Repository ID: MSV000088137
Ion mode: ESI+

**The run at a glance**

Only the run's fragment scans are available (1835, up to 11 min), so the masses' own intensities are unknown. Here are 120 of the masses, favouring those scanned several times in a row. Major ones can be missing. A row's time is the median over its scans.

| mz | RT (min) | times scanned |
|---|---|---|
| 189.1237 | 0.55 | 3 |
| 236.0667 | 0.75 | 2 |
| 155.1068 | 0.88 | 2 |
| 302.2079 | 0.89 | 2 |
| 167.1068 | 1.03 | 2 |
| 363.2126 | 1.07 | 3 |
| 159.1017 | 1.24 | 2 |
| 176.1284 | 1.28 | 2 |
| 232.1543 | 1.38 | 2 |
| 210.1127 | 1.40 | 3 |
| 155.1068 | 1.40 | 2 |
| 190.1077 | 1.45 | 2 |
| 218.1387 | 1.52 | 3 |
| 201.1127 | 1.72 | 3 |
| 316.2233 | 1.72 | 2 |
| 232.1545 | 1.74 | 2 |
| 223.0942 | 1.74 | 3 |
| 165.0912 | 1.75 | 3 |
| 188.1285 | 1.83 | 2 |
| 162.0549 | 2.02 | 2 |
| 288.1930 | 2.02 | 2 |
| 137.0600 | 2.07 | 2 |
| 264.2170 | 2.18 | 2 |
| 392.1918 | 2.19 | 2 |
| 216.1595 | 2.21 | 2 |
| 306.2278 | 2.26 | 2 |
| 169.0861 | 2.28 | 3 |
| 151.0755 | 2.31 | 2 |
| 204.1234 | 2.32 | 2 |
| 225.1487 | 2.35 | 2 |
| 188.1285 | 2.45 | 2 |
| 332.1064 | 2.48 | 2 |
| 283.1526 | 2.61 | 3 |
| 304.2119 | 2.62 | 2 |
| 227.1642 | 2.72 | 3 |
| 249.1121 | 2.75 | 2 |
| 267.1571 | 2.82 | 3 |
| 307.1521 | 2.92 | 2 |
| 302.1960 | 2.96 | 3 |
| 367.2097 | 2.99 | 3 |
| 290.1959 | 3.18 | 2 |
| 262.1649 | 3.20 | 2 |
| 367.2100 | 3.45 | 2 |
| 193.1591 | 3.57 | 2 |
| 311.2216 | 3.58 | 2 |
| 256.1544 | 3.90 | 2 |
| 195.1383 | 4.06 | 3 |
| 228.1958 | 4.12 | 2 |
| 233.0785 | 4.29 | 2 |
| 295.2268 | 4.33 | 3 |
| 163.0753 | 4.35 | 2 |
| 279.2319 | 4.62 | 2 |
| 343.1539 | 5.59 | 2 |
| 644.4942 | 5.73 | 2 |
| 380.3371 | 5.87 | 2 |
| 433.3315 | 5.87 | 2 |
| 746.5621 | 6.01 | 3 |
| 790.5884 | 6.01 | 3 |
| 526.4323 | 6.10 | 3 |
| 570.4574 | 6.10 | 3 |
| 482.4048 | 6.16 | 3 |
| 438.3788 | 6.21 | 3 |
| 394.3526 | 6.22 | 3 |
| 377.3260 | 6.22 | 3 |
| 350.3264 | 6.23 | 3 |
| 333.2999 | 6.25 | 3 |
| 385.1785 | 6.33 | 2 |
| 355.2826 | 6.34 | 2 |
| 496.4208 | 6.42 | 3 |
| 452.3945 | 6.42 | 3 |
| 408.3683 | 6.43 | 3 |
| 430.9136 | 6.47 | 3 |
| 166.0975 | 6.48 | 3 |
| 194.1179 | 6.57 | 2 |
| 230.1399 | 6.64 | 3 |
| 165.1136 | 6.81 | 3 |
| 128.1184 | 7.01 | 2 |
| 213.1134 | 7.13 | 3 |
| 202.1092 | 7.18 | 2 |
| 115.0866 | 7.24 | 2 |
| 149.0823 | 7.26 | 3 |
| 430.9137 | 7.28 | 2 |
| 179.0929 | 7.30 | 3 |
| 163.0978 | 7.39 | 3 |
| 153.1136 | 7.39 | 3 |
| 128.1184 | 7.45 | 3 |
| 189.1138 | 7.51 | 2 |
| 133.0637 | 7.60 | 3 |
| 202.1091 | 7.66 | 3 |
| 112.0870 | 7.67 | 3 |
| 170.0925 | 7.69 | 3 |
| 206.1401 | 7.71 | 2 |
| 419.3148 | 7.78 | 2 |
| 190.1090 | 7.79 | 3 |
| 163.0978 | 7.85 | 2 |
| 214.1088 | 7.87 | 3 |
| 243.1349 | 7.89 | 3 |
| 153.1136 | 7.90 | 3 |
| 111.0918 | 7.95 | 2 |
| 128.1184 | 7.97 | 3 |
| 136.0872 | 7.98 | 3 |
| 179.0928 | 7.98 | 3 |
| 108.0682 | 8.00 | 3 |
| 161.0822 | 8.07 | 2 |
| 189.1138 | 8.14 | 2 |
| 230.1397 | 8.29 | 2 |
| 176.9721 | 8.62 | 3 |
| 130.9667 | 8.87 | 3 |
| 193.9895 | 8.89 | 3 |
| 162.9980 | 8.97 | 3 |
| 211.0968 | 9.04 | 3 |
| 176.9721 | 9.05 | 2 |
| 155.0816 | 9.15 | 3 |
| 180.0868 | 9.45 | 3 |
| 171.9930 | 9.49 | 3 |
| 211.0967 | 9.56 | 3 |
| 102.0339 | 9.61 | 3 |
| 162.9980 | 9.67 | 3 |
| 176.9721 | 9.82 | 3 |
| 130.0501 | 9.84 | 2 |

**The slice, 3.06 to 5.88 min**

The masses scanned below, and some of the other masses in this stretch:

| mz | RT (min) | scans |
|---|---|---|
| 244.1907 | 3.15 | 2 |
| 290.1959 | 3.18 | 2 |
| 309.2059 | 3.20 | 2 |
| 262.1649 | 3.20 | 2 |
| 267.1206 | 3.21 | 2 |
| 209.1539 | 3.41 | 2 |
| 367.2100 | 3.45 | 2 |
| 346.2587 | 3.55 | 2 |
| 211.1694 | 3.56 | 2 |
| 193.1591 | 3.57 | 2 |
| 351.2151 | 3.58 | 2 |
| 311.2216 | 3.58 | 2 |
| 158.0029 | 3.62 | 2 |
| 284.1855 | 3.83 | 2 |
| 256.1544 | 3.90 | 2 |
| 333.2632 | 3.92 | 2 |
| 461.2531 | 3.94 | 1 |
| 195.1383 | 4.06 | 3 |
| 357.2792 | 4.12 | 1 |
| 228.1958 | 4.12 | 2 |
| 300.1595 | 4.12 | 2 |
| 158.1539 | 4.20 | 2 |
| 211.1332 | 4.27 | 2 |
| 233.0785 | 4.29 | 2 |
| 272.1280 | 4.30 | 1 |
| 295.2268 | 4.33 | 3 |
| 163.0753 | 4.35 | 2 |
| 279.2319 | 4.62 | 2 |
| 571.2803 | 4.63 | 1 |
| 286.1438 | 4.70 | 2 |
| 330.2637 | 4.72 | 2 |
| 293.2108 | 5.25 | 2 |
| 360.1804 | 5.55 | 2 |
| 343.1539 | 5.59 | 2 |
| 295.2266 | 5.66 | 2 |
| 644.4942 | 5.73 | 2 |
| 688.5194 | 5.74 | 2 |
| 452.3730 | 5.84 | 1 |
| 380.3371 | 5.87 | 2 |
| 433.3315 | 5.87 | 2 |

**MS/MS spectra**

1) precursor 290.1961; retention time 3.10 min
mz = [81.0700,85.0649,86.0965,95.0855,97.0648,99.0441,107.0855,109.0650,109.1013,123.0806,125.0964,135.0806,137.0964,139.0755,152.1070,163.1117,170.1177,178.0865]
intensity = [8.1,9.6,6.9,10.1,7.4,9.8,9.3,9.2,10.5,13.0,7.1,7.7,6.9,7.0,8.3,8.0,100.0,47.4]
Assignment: Best ion formula, uncertain: C14H28NO5+.
Peak assignments:
  170.1177 C9H16NO2+
  163.1117 C11H15O+
  152.1070 C9H14NO+
  139.0755 C8H11O2+
  137.0964 C9H13O+
  135.0806 C9H11O+
  125.0964 C8H13O+
  123.0806 C8H11O+
  109.1013 C8H13+
  109.0650 C7H9O+
  107.0855 C8H11+
  99.0441 C5H7O2+
  97.0648 C6H9O+
  95.0855 C7H11+
  85.0649 C5H9O+
  81.0700 C6H9+

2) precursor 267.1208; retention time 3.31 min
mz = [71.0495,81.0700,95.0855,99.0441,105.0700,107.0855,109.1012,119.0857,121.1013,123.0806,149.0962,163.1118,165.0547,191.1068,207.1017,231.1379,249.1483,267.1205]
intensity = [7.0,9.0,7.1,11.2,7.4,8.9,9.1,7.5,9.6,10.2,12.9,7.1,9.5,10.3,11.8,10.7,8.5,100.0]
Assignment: Likely formula C12H20O5 ([M+Na]+, ion C12H20NaO5+). This scan alone may not settle the call.
Peak assignments:
  267.1205 precursor
  207.1017 C12H15O3+
  191.1068 C12H15O2+
  165.0547 C9H9O3+
  163.1118 C11H15O+
  149.0962 C10H13O+
  123.0806 C8H11O+
  121.1013 C9H13+
  119.0857 C9H11+
  109.1012 C8H13+
  107.0855 C8H11+
  105.0700 C8H9+
  99.0441 C5H7O2+
  95.0855 C7H11+
  81.0700 C6H9+
  71.0495 C4H7O+

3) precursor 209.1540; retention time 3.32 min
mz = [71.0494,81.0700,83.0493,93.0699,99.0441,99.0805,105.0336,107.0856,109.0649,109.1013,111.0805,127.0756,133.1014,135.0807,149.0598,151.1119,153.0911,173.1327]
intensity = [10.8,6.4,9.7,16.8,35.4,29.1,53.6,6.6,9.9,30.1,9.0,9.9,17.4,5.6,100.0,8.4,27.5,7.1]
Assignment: Likely formula C13H20O2 ([M+H]+, ion C13H21O2+).
Peak assignments:
  173.1327 C13H17+
  153.0911 C9H13O2+
  151.1119 C10H15O+
  135.0807 C9H11O+
  133.1014 C10H13+
  127.0756 C7H11O2+
  111.0805 C7H11O+
  109.1013 C8H13+
  109.0649 C7H9O+
  107.0856 C8H11+
  105.0336 C7H5O+
  99.0805 C6H11O+
  99.0441 C5H7O2+
  93.0699 C7H9+
  83.0493 C5H7O+
  81.0700 C6H9+
  71.0494 C4H7O+

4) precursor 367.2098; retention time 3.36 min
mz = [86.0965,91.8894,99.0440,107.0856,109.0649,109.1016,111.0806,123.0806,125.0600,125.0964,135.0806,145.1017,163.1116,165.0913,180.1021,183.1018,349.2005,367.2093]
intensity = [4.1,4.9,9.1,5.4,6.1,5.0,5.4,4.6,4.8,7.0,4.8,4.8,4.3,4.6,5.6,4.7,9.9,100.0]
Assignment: Precursor loses H2O to 349.2005. By mass alone: 163.1116 C11H15O+, 145.1017 C11H13+, 135.0806 C9H11O+, 125.0964 C8H13O+, 125.0600 C7H9O2+, 123.0806 C8H11O+, 111.0806 C7H11O+, 109.1016 C8H13+, 109.0649 C7H9O+, 107.0856 C8H11+, 99.0440 C5H7O2+, 86.0965 C5H12N+.

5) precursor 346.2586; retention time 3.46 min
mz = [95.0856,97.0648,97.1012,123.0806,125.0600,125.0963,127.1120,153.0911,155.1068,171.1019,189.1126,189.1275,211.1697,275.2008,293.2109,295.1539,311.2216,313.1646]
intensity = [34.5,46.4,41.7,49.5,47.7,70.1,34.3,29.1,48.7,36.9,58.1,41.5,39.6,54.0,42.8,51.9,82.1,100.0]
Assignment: Likely formula C18H32O5 ([M+NH4]+, ion C18H36NO5+).
Peak assignments:
  311.2216 C18H31O4+
  293.2109 C18H29O3+
  275.2008 C18H27O2+
  211.1697 C13H23O2+
  189.1275 C13H17O+
  189.1126 C9H17O4+
  171.1019 C9H15O3+
  155.1068 C9H15O2+
  153.0911 C9H13O2+
  127.1120 C8H15O+
  125.0963 C8H13O+
  125.0600 C7H9O2+
  123.0806 C8H11O+
  97.1012 C7H13+
  97.0648 C6H9O+
  95.0856 C7H11+

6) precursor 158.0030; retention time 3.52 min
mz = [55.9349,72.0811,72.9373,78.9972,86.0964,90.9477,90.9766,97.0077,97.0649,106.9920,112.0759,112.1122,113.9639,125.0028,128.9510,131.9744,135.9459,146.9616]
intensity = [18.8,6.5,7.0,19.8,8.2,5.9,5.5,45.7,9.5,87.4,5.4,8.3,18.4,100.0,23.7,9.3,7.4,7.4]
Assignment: Unassigned.

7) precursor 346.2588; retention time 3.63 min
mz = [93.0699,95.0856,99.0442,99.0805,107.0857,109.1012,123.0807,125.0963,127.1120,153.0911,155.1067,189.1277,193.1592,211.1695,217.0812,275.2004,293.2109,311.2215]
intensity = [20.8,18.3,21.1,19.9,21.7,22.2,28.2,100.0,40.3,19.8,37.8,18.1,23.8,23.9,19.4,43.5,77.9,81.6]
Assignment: Likely formula C18H32O5 ([M+NH4]+, ion C18H36NO5+).
Peak assignments:
  311.2215 C18H31O4+
  293.2109 C18H29O3+
  275.2004 C18H27O2+
  211.1695 C13H23O2+
  189.1277 C13H17O+
  155.1067 C9H15O2+
  153.0911 C9H13O2+
  127.1120 C8H15O+
  125.0963 C8H13O+
  123.0807 C8H11O+
  109.1012 C8H13+
  107.0857 C8H11+
  99.0805 C6H11O+
  99.0442 C5H7O2+
  95.0856 C7H11+
  93.0699 C7H9+

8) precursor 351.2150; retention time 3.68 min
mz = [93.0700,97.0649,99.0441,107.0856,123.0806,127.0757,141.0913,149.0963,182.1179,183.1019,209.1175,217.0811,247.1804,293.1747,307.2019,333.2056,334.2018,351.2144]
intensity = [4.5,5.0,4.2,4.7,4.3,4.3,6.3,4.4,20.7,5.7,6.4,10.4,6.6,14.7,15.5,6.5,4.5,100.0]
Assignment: This mass peaks at the same time as that of scan 5, and the two masses fit one molecule, C18H32O5, as [M+NH4]+ there and [M+Na]+ here. Going by this scan only: Precursor loses H2O to 333.2056. By mass alone: 149.0963 C10H13O+, 141.0913 C8H13O2+, 127.0757 C7H11O2+, 123.0806 C8H11O+, 107.0856 C8H11+, 99.0441 C5H7O2+, 97.0649 C6H9O+, 93.0700 C7H9+.

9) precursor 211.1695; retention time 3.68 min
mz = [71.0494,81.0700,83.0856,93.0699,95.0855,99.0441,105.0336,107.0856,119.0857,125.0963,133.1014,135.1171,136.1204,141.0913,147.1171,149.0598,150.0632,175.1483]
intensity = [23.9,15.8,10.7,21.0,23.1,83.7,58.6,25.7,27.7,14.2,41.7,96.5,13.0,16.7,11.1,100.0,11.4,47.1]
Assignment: Likely formula C13H22O2 ([M+H]+, ion C13H23O2+).
Peak assignments:
  175.1483 C13H19+
  147.1171 C11H15+
  141.0913 C8H13O2+
  135.1171 C10H15+
  133.1014 C10H13+
  125.0963 C8H13O+
  107.0856 C8H11+
  99.0441 C5H7O2+
  95.0855 C7H11+
  93.0699 C7H9+
  83.0856 C6H11+
  81.0700 C6H9+
  71.0494 C4H7O+

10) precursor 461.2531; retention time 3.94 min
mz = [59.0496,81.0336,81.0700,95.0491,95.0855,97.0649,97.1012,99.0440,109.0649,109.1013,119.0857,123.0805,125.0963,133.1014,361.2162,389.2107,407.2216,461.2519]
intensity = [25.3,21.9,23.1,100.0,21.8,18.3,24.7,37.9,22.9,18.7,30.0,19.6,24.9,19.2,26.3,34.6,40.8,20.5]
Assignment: Likely formula C26H36O7 ([M+H]+, ion C26H37O7+).
Peak assignments:
  461.2519 precursor
  407.2216 C26H31O4+
  389.2107 C26H29O3+
  361.2162 C25H29O2+
  133.1014 C10H13+
  125.0963 C8H13O+
  123.0805 C8H11O+
  119.0857 C9H11+
  109.1013 C8H13+
  109.0649 C7H9O+
  99.0440 C5H7O2+
  97.1012 C7H13+
  97.0649 C6H9O+
  95.0855 C7H11+
  95.0491 C6H7O+
  81.0700 C6H9+
  81.0336 C5H5O+
  59.0496 C3H7O+

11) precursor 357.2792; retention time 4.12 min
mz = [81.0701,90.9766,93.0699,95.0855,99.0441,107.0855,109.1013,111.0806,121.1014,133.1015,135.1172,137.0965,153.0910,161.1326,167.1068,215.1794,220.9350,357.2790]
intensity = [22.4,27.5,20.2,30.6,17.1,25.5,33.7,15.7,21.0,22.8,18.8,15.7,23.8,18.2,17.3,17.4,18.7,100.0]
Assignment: Ion formula C24H37O2+; adduct and structure open. Class: Steroids and steroid derivatives.
Peak assignments:
  357.2790 precursor
  215.1794 C16H23+
  167.1068 C10H15O2+
  161.1326 C12H17+
  153.0910 C9H13O2+
  137.0965 C9H13O+
  135.1172 C10H15+
  133.1015 C10H13+
  121.1014 C9H13+
  111.0806 C7H11O+
  109.1013 C8H13+
  107.0855 C8H11+
  99.0441 C5H7O2+
  95.0855 C7H11+
  93.0699 C7H9+
  81.0701 C6H9+

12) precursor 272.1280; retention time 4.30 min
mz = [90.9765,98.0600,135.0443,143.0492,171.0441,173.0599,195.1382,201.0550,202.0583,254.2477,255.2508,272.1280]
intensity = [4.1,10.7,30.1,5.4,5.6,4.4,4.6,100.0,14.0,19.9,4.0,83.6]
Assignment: C16H17NO3, [M+H]+: Piperyline or an isomer (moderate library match). O=C(C=CC=Cc1ccc2c(c1)OCO2)N1CCCC1. Compound class: Benzodioxoles.
Peak assignments:
  272.1280 precursor
  201.0550 C12H9O3+
  173.0599 C11H9O2+
  171.0441 C11H7O2+
  143.0492 C10H7O+
  135.0443 C8H7O2+
  98.0600 C5H8NO+

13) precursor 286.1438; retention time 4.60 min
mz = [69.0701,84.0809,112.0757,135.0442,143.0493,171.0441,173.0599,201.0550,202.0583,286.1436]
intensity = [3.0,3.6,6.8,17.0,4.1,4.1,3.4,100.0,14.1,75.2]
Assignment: [M+H]+ of Piperine (C17H19NO3); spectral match. O=C(C=CC=Cc1ccc2c(c1)OCO2)N1CCCCC1. Belongs to Alkaloids and derivatives.
Peak assignments:
  286.1436 precursor
  201.0550 C12H9O3+ (*C(=O)C=CC=Cc1ccc2c(c1)OCO2)
  173.0599 C11H9O2+ (*C=CC=Cc1ccc2c(c1)OCO2)
  171.0441 C11H7O2+
  143.0493 C10H7O+
  135.0442 C8H7O2+
  112.0757 C6H10NO+ (*C(=O)N1CCCCC1)
  84.0809 C5H10N+ tetrahydropyridinium (piperidine type)

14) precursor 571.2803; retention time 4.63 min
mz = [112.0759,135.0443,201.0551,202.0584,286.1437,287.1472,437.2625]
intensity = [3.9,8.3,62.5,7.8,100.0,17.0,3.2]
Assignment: Comes out with scan 13, and the two masses fit one molecule, C17H19NO3, as [M+H]+ there and [2M+H]+ here. The ion is then C34H39N2O6+.
Peak assignments:
  286.1437 C17H20NO3+
  201.0551 C12H9O3+
  135.0443 C8H7O2+

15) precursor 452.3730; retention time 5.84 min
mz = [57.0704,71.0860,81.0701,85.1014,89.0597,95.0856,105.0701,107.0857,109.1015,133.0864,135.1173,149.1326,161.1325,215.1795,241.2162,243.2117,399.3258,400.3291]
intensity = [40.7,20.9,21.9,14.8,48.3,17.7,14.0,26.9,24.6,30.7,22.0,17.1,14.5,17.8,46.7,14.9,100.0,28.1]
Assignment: Likely formula C27H46O4 ([M+NH4]+, ion C27H50NO4+). Class: Steroids and steroid derivatives.
Peak assignments:
  399.3258 C27H43O2+
  243.2117 C18H27+
  241.2162 C15H29O2+
  215.1795 C16H23+
  161.1325 C12H17+
  149.1326 C11H17+
  135.1173 C10H15+
  109.1015 C8H13+
  107.0857 C8H11+
  105.0701 C8H9+
  95.0856 C7H11+
  85.1014 C6H13+
  81.0701 C6H9+
  71.0860 C5H11+
  57.0704 C4H9+

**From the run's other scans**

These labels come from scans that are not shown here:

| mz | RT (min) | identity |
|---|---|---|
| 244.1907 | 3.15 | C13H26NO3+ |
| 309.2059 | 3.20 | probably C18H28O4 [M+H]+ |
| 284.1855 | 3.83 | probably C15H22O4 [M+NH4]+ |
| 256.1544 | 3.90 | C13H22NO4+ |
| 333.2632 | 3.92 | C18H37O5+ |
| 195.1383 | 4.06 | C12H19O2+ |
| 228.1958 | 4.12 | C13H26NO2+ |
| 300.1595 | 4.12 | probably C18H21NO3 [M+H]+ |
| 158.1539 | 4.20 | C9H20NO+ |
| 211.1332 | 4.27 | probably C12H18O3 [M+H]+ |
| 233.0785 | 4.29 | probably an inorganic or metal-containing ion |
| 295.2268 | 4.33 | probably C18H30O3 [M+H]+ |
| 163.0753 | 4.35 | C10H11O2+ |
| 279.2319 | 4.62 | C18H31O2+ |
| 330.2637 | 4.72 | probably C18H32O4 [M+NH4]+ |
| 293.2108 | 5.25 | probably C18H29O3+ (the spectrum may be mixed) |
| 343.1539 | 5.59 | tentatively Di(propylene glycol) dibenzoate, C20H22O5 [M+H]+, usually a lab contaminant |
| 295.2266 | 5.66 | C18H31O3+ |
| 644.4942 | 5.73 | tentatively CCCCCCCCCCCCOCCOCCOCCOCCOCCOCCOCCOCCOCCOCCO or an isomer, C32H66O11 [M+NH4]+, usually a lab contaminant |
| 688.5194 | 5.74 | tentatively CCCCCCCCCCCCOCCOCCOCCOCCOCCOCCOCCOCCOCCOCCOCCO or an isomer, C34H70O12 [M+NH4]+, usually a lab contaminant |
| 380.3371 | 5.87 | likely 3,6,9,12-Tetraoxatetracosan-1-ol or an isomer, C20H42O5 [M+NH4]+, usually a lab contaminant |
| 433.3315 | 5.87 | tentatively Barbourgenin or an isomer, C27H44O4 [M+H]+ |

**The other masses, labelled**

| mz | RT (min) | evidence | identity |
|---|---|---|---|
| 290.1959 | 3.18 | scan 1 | tentatively C14H28NO5+ |
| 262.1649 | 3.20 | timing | probably [M+NH4]+ of the molecule that gives 267.1206 (C12H20O5) |
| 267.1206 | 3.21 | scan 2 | probably C12H20O5 [M+Na]+ |
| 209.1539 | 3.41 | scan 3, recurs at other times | probably C13H20O2 [M+H]+ (perhaps background, or a peak's tail) |
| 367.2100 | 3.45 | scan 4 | unlabelled |
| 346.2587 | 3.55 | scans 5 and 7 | probably C18H32O5 [M+NH4]+ |
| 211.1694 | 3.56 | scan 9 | probably C13H22O2 [M+H]+ |
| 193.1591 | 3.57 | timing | probably [M+H-H2O]+ of the molecule that gives 211.1694 (C13H22O2) |
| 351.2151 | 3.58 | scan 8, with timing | probably [M+Na]+ of the molecule that gives 346.2587 (C18H32O5) |
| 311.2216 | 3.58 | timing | probably [M+H-H2O]+ of the molecule that gives 346.2587 (C18H32O5) |
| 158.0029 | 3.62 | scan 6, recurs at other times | unlabelled (perhaps background, or a peak's tail) |
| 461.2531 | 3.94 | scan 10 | probably C26H36O7 [M+H]+ |
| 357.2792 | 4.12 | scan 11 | C24H37O2+ |
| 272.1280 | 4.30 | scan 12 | tentatively Piperyline or an isomer, C16H17NO3 [M+H]+ |
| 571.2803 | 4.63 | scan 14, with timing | probably [2M+H]+ of the molecule that gives 286.1438 (putatively Piperine) |
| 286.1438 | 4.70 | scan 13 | putatively Piperine, C17H19NO3 [M+H]+ |
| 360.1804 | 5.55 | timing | probably [M+NH4]+ of the molecule that gives 343.1539 (tentatively Di(propylene glycol) dibenzoate), usually a lab contaminant |
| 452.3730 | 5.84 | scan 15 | probably C27H46O4 [M+NH4]+ |

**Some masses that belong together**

- At 3.21 min, 2 masses probably come from one molecule, C12H20O5: 267.1206 [M+Na]+ and 262.1649 [M+NH4]+.
- At 3.55 min, 3 masses probably come from one molecule, C18H32O5: 346.2587 [M+NH4]+, 351.2151 [M+Na]+ and 311.2216 [M+H-H2O]+.
- At 3.56 min, 2 masses probably come from one molecule, C13H22O2: 211.1694 [M+H]+ and 193.1591 [M+H-H2O]+.
- At 4.70 min, 2 masses probably come from one molecule, putatively Piperine (C17H19NO3): 286.1438 [M+H]+ and 571.2803 [2M+H]+.
- At 5.59 min, 2 masses probably come from one molecule, tentatively Di(propylene glycol) dibenzoate (C20H22O5), usually a lab contaminant: 343.1539 [M+H]+ and 360.1804 [M+NH4]+.